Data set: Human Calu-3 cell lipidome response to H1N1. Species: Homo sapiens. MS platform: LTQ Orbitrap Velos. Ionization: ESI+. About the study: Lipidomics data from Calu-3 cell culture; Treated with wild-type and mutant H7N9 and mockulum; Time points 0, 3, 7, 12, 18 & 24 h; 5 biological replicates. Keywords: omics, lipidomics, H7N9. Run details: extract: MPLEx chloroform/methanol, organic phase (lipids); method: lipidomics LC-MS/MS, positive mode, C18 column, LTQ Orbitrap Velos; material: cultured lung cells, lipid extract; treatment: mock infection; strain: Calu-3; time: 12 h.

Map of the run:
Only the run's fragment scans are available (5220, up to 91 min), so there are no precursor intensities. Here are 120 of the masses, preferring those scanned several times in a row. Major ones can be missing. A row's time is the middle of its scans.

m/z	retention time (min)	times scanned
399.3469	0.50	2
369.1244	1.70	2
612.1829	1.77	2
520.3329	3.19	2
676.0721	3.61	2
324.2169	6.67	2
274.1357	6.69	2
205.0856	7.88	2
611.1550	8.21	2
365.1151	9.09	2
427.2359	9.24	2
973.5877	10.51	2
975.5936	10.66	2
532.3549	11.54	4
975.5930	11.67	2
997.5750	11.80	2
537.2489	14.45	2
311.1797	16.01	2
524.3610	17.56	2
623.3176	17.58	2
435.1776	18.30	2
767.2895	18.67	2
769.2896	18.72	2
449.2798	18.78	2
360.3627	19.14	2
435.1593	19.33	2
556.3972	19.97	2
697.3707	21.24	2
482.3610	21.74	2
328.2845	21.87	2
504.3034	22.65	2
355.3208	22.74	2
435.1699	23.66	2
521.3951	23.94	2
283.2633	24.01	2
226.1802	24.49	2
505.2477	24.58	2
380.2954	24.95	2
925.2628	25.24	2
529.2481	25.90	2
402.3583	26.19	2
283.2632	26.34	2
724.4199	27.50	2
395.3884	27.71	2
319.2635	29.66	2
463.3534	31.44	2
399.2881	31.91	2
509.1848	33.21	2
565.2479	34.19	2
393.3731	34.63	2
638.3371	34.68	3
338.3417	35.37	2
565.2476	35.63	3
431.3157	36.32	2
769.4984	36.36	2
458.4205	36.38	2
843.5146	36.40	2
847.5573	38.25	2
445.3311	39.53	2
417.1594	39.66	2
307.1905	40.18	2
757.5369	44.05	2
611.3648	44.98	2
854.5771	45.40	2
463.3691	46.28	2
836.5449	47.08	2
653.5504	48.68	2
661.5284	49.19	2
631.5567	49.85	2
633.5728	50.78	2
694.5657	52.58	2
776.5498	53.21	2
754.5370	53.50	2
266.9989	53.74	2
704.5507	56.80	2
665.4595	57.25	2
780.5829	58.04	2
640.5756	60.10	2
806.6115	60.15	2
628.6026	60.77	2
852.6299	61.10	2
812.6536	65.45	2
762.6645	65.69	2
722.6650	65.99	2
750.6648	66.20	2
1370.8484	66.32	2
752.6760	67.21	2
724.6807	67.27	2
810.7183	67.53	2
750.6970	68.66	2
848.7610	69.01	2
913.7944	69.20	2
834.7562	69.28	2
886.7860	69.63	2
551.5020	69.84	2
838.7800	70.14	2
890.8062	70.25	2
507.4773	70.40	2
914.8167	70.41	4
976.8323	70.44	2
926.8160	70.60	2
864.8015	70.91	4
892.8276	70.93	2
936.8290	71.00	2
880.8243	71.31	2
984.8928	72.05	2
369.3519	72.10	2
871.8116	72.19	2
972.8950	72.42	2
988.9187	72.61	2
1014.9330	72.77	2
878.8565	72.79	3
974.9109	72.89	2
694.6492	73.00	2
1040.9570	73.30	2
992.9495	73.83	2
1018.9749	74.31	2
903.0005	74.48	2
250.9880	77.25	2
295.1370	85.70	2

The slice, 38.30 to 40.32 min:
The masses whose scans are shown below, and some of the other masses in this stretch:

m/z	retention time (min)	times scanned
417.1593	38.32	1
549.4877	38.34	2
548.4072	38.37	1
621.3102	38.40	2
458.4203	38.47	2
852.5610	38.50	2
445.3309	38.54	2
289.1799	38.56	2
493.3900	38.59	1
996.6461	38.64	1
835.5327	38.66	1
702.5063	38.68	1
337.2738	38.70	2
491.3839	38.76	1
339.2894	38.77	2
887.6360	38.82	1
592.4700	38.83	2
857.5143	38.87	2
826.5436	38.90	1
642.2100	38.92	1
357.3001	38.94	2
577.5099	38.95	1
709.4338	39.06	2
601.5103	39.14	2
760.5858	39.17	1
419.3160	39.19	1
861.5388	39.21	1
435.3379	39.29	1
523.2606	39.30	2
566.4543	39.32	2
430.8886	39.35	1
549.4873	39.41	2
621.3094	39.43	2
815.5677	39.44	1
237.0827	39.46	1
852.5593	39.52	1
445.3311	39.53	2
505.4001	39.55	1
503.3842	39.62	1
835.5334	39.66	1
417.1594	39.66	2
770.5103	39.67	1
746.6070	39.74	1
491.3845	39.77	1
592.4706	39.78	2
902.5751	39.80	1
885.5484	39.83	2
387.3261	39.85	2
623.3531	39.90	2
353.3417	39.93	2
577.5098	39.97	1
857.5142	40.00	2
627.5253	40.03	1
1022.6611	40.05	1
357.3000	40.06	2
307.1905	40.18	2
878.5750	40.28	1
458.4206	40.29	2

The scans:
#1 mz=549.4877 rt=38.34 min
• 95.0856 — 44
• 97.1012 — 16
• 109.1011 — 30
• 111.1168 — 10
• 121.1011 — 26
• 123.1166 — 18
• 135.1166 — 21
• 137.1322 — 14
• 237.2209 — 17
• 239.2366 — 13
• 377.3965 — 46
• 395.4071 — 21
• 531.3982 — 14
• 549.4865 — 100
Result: The ion is C35H65O4+. Estimated probability 0.99. Likely class: Glycerolipids.
Peak assignments:
  95.0856 = C7H11+
  97.1012 = C7H13+
  109.1011 = C8H13+
  111.1168 = C8H15+
  121.1011 = C9H13+
  123.1166 = C9H15+
  135.1166 = C10H15+
  137.1322 = C10H17+
  237.2209 = C16H29O+
  239.2366 = C16H31O+
  549.4865 = C35H65O4+ precursor

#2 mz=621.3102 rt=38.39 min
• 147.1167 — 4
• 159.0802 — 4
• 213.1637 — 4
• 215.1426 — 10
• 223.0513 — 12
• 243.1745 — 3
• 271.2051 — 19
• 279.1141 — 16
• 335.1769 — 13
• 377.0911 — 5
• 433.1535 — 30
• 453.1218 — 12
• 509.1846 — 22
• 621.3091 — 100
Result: C33H51O7P2+; most likely C33H50O7P2 as [M+H]+. No structure assigned. Estimated probability 0.96. Likely class: Benzene and substituted derivatives.
Peak assignments:
  147.1167 = C11H15+
  159.0802 = C11H11O+
  213.1637 = C16H21+
  215.1426 = C15H19O+
  223.0513 = C11H12O3P+
  243.1745 = C17H23O+
  271.2051 = C19H27O+
  279.1141 = C15H20O3P+
  335.1769 = C19H28O3P+
  377.0911 = C15H23O7P2+
  433.1535 = C19H31O7P2+
  453.1218 = C21H27O7P2+
  509.1846 = C25H35O7P2+
  621.3091 = C33H51O7P2+ precursor

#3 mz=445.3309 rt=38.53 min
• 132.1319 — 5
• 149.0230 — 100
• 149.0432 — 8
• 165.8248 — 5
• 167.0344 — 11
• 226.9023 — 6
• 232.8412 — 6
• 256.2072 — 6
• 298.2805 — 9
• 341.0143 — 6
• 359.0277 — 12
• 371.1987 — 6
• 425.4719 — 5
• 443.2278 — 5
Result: C28H45O4+; most likely C28H44O4 as [M+H]+. No structure assigned. This scan alone may not settle the call. Estimated probability 0.77.
Peak assignments:
  149.0230 = C8H5O3+
  167.0344 = C8H7O4+

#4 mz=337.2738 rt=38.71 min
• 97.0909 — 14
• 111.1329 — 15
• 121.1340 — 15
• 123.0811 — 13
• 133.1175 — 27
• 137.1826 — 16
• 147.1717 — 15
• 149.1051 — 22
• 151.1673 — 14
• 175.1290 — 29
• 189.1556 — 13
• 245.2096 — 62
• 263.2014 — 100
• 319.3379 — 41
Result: Best ion formula, uncertain: C21H37O3+.

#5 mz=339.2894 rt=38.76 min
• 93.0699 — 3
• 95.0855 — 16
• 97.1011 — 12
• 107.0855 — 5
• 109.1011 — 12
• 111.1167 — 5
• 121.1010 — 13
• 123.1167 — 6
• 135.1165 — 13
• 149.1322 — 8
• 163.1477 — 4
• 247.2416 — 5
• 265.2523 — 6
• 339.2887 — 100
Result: The ion is C21H39O3+. Estimated probability 1.00.
Peak assignments:
  93.0699 = C7H9+
  95.0855 = C7H11+
  97.1011 = C7H13+
  107.0855 = C8H11+
  109.1011 = C8H13+
  111.1167 = C8H15+
  121.1010 = C9H13+
  123.1167 = C9H15+
  135.1165 = C10H15+
  149.1322 = C11H17+
  163.1477 = C12H19+
  247.2416 = C18H31+ loss of C3H8O3
  265.2523 = C18H33O+ loss of C3H6O2
  339.2887 = C21H39O3+ precursor

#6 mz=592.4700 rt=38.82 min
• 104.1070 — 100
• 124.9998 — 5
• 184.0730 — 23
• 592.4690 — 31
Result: C32H67NO6P+; most likely C32H66NO6P as [M+H]+. No structure assigned. Estimated probability 0.98. Likely class: Glycerophospholipids.
Peak assignments:
  104.1070 = C5H14NO+
  124.9998 = C2H6O4P+
  184.0730 = C5H15NO4P+
  592.4690 = C32H67NO6P+ precursor

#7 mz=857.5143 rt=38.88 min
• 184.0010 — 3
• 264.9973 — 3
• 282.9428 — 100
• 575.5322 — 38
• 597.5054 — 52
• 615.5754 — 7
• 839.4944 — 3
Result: The ion is C43H79NaO13P+. This scan alone may not settle the call. Much of the strong signal is not assigned to this ion.

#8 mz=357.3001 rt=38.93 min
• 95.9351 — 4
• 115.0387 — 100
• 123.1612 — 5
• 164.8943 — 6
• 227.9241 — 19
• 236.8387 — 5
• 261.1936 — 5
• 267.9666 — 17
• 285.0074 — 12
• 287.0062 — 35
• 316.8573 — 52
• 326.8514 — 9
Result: Best ion formula, uncertain: C21H41O4+.

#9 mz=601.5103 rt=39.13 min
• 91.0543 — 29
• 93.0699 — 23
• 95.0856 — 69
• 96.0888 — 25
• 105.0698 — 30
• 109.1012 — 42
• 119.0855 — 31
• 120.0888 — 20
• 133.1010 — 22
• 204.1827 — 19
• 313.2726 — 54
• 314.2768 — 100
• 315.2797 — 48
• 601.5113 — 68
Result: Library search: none. No confident formula. By mass alone: 133.1010 C10H13+, 119.0855 C9H11+, 109.1012 C8H13+, 105.0698 C8H9+, 95.0856 C7H11+, 93.0699 C7H9+, 91.0543 C7H7+. Possible markers: 91.0543 (benzyl or tropylium).

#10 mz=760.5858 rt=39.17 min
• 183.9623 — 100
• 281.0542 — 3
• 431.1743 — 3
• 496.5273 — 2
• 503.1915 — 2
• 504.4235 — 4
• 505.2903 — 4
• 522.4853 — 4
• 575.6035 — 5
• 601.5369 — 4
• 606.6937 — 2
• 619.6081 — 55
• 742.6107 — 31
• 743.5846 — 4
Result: The ion is C42H83NO8P+. This scan alone may not settle the call.

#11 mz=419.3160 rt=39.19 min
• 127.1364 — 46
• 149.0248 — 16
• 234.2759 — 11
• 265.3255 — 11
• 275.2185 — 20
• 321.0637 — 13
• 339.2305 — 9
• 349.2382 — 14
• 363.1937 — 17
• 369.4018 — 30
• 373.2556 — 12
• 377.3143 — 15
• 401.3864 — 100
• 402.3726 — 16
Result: Best ion formula, uncertain: C26H43O4+.

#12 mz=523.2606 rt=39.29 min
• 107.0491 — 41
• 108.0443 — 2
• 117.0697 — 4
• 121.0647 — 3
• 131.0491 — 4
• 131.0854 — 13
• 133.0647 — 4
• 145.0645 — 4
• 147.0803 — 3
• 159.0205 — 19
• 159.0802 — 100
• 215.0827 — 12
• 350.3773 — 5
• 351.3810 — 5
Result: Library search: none. Ranked ion formulas (unconfirmed): C31H40O5P+, score 0.16. By mass alone: 131.0854 C10H11+, 107.0491 C7H7O+.

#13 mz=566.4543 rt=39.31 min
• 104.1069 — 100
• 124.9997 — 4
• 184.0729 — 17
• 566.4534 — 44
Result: The ion is C30H65NO6P+. Estimated probability 1.00.
Peak assignments:
  104.1069 = C5H14NO+
  184.0729 = C5H15NO4P+
  566.4534 = C30H65NO6P+ precursor

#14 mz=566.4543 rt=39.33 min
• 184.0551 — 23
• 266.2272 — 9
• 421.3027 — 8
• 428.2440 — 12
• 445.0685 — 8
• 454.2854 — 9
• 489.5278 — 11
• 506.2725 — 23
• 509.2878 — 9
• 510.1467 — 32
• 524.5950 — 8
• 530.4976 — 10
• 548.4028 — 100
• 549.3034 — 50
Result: The ion is C30H65NO6P+. This scan alone may not settle the call.

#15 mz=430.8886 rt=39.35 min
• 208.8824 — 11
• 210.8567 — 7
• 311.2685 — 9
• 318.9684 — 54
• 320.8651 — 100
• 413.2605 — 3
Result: Reads as inorganic or metal-containing ion. Estimated probability 0.65.

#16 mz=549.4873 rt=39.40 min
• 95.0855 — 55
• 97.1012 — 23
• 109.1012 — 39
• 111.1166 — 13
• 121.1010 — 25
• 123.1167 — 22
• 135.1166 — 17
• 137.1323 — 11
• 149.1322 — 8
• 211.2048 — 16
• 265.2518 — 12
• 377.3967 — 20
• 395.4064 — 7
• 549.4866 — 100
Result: C35H65O4+; most likely C35H66O5 as [M+H-H2O]+. No structure assigned. Estimated probability 0.90. Likely class: Glycerolipids.
Peak assignments:
  95.0855 = C7H11+
  97.1012 = C7H13+
  109.1012 = C8H13+
  111.1166 = C8H15+
  121.1010 = C9H13+
  123.1167 = C9H15+
  135.1166 = C10H15+
  137.1323 = C10H17+
  149.1322 = C11H17+
  211.2048 = C14H27O+
  265.2518 = C18H33O+
  549.4866 = C35H65O4+ precursor

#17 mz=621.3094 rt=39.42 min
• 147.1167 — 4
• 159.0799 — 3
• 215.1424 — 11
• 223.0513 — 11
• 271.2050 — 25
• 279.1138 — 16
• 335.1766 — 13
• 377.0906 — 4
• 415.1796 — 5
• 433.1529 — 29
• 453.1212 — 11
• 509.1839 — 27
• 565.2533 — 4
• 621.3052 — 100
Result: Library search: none. Ranked ion formulas (unconfirmed): C33H51O7P2+, score 0.09. By mass alone: 147.1167 C11H15+.

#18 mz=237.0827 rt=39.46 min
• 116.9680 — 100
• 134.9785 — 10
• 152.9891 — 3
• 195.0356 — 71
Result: Reads as inorganic or metal-containing ion. Estimated probability 0.93.

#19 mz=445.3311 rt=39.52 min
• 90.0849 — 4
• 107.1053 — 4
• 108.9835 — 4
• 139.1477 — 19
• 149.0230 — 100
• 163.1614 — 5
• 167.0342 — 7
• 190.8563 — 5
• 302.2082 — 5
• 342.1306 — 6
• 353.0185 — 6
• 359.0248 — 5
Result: C28H45O4+; most likely C28H44O4 as [M+H]+. No structure assigned. Estimated probability 0.79.
Peak assignments:
  139.1477 = C10H19+
  149.0230 = C8H5O3+
  167.0342 = C8H7O4+
Ranked candidates for C28H44O4 [M+H]+:
  CCCCCCC=CCCOC(=O)c1ccccc1C(=O)OCCCCCCCCCC (in silico) (11%)
  something else (89%)

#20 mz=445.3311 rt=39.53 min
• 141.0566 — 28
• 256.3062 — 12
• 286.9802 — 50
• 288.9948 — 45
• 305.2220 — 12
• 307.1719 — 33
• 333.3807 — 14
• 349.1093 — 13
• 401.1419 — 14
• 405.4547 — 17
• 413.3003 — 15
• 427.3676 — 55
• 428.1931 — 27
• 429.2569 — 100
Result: Best ion formula, uncertain: C28H45O4+. This scan alone may not settle the call.

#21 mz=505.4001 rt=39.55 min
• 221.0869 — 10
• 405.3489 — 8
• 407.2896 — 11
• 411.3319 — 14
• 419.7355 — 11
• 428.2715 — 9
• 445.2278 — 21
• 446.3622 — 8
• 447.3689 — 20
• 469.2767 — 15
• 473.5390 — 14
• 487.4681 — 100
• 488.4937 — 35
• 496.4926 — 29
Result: Best ion formula, uncertain: C30H53N2O4+. This scan alone may not settle the call.

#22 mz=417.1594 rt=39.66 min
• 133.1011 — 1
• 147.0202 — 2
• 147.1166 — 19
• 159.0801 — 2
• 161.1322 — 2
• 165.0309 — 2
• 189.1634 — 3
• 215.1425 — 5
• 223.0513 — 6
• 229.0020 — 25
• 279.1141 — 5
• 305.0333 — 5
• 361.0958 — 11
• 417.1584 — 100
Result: [M+H]+ of C19H30O6P2; a weak lead is CC(C)(C)c1ccc(OP2OCC3(COP(O)OC3)CO2)c(C(C)(C)C)c1 or something close to it. Estimated probability 0.51.
Peak assignments:
  133.1011 = C10H13+
  147.0202 = C5H8O3P+
  147.1166 = C11H15+
  159.0801 = C11H11O+
  161.1322 = C12H17+
  189.1634 = C14H21+
  215.1425 = C15H19O+
  223.0513 = C11H12O3P+
  229.0020 = C5H11O6P2+
  279.1141 = C15H20O3P+
  305.0333 = C11H15O6P2+
  361.0958 = C15H23O6P2+ loss of C4H8
  417.1584 = C19H31O6P2+ precursor
Ranked candidates for C19H30O6P2 [M+H]+:
  CC(C)(C)c1ccc(OP2OCC3(COP(O)OC3)CO2)c(C(C)(C)C)c1 (35%)
  something else (65%)

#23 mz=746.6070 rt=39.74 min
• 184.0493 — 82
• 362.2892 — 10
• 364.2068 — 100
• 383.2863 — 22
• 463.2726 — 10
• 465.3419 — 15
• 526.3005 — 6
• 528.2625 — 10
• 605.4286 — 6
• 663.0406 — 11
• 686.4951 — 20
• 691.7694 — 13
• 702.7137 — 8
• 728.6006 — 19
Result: The ion is C42H85NO7P+.

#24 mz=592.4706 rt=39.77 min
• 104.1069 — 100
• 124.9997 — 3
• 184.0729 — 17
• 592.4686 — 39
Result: Lipid LPC O-24:1 (C32H66NO6P, [M+H]+); chains and positions are not fixed. Estimated probability 0.94.
Peak assignments:
  104.1069 = C5H14NO+
  184.0729 = C5H15NO4P+
  592.4686 = C32H67NO6P+ precursor

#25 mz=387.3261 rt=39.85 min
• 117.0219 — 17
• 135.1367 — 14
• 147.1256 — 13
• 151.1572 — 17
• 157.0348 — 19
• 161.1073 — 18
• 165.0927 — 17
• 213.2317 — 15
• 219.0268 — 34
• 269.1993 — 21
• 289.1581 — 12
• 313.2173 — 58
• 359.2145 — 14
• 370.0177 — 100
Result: The ion is C26H43O2+. This scan alone may not settle the call.

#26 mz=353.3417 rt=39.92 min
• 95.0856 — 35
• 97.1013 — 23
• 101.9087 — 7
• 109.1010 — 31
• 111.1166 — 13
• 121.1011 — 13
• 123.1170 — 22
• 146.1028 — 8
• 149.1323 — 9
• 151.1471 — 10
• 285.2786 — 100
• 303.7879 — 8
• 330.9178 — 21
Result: C23H45O2+; most likely C23H44O2 as [M+H]+. No structure assigned. Estimated probability 0.88.
Peak assignments:
  95.0856 = C7H11+
  97.1013 = C7H13+
  109.1010 = C8H13+
  111.1166 = C8H15+
  121.1011 = C9H13+
  123.1170 = C9H15+
  149.1323 = C11H17+
  151.1471 = C11H19+
  285.2786 = C18H37O2+ loss of C5H8

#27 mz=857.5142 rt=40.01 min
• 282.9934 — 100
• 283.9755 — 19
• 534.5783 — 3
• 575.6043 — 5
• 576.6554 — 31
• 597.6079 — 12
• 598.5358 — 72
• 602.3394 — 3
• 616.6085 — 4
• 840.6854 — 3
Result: The ion is C43H79NaO13P+. This scan alone may not settle the call.

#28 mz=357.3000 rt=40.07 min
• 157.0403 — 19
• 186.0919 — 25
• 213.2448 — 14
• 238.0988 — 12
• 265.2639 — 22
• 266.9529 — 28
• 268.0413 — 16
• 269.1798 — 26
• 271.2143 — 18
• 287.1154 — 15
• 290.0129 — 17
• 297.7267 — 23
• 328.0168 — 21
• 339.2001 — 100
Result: Best ion formula, uncertain: C21H41O4+. This scan alone may not settle the call.

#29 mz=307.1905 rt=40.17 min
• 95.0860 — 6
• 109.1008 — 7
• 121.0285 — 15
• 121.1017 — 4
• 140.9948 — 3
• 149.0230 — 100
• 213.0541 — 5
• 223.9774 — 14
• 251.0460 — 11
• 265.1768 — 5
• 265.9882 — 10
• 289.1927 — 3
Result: C18H27O4+; most likely C18H26O4 as [M+H]+. No structure assigned. Estimated probability 0.95. Likely class: Benzene and substituted derivatives.
Peak assignments:
  95.0860 = C7H11+
  109.1008 = C8H13+
  121.0285 = C7H5O2+
  121.1017 = C9H13+
  149.0230 = C8H5O3+

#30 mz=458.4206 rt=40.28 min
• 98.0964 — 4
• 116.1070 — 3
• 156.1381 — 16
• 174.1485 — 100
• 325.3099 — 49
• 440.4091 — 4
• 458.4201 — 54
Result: C27H56NO4+; most likely C27H55NO4 as [M+H]+. No structure assigned. Estimated probability 0.94.
Peak assignments:
  156.1381 = C9H18NO+
  174.1485 = C9H20NO2+
  325.3099 = C21H41O2+
  458.4201 = C27H56NO4+ precursor
Ranked candidates for C27H55NO4 [M+H]+:
  CCCCCCCCCCCCCCCCCC(=O)OC(C)CN(CC(C)O)CC(C)O (in silico) (10%)
  something else (90%)

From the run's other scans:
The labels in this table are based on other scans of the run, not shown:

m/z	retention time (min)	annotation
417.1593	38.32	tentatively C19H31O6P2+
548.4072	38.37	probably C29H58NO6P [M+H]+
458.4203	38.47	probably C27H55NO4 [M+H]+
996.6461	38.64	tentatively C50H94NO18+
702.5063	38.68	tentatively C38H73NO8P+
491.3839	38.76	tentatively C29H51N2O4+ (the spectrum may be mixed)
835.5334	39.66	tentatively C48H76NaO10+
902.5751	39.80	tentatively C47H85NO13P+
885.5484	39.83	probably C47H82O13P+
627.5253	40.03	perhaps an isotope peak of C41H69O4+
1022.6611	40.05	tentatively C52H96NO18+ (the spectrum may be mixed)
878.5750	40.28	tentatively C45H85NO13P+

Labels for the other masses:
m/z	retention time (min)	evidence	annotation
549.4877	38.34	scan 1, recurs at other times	C35H65O4+ (perhaps background, or a peak's tail)
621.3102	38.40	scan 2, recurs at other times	probably C33H50O7P2 [M+H]+ (perhaps background, or a peak's tail)
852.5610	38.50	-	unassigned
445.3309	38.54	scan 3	probably C28H44O4 [M+H]+
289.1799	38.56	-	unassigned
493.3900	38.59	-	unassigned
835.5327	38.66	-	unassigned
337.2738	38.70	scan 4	tentatively C21H37O3+
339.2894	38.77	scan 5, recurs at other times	C21H39O3+ (perhaps background, or a peak's tail)
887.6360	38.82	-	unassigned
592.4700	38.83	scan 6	probably C32H66NO6P [M+H]+
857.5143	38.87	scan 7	probably C43H79NaO13P+ (the spectrum may be mixed)
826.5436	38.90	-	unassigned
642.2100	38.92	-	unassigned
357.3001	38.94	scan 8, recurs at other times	tentatively C21H41O4+ (perhaps background, or a peak's tail)
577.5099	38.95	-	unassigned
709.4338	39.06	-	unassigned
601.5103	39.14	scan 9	unassigned
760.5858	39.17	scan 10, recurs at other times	probably C42H83NO8P+ (perhaps background, or a peak's tail)
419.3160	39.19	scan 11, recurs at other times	tentatively C26H43O4+ (perhaps background, or a peak's tail)
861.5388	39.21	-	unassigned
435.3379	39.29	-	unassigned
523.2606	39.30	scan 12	unassigned
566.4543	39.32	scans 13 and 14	C30H65NO6P+
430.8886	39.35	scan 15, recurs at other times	probably an inorganic or metal-containing ion (perhaps background, or a peak's tail)
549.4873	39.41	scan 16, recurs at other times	probably C35H66O5 [M+H-H2O]+ (perhaps background, or a peak's tail)
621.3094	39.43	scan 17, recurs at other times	unassigned (perhaps background, or a peak's tail)
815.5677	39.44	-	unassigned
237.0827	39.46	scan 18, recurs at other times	probably an inorganic or metal-containing ion (perhaps background, or a peak's tail)
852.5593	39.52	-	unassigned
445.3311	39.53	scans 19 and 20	probably C28H44O4 [M+H]+
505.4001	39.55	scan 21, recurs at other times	tentatively C30H53N2O4+ (perhaps background, or a peak's tail)
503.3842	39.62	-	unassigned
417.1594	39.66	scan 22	tentatively CC(C)(C)c1ccc(OP2OCC3(COP(O)OC3)CO2)c(C(C)(C)C)c1 or an isomer, C19H30O6P2 [M+H]+, usually a lab contaminant
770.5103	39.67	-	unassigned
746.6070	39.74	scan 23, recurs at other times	probably C42H85NO7P+ (perhaps background, or a peak's tail)
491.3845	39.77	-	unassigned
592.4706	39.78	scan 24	LPC O-24:1, C32H66NO6P [M+H]+
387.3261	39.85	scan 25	probably C26H43O2+
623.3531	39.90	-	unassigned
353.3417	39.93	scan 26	probably C23H44O2 [M+H]+
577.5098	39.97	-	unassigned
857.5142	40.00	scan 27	probably C43H79NaO13P+
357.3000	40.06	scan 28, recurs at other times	tentatively C21H41O4+ (perhaps background, or a peak's tail)
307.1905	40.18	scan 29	probably C18H26O4 [M+H]+
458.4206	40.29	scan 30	probably C27H55NO4 [M+H]+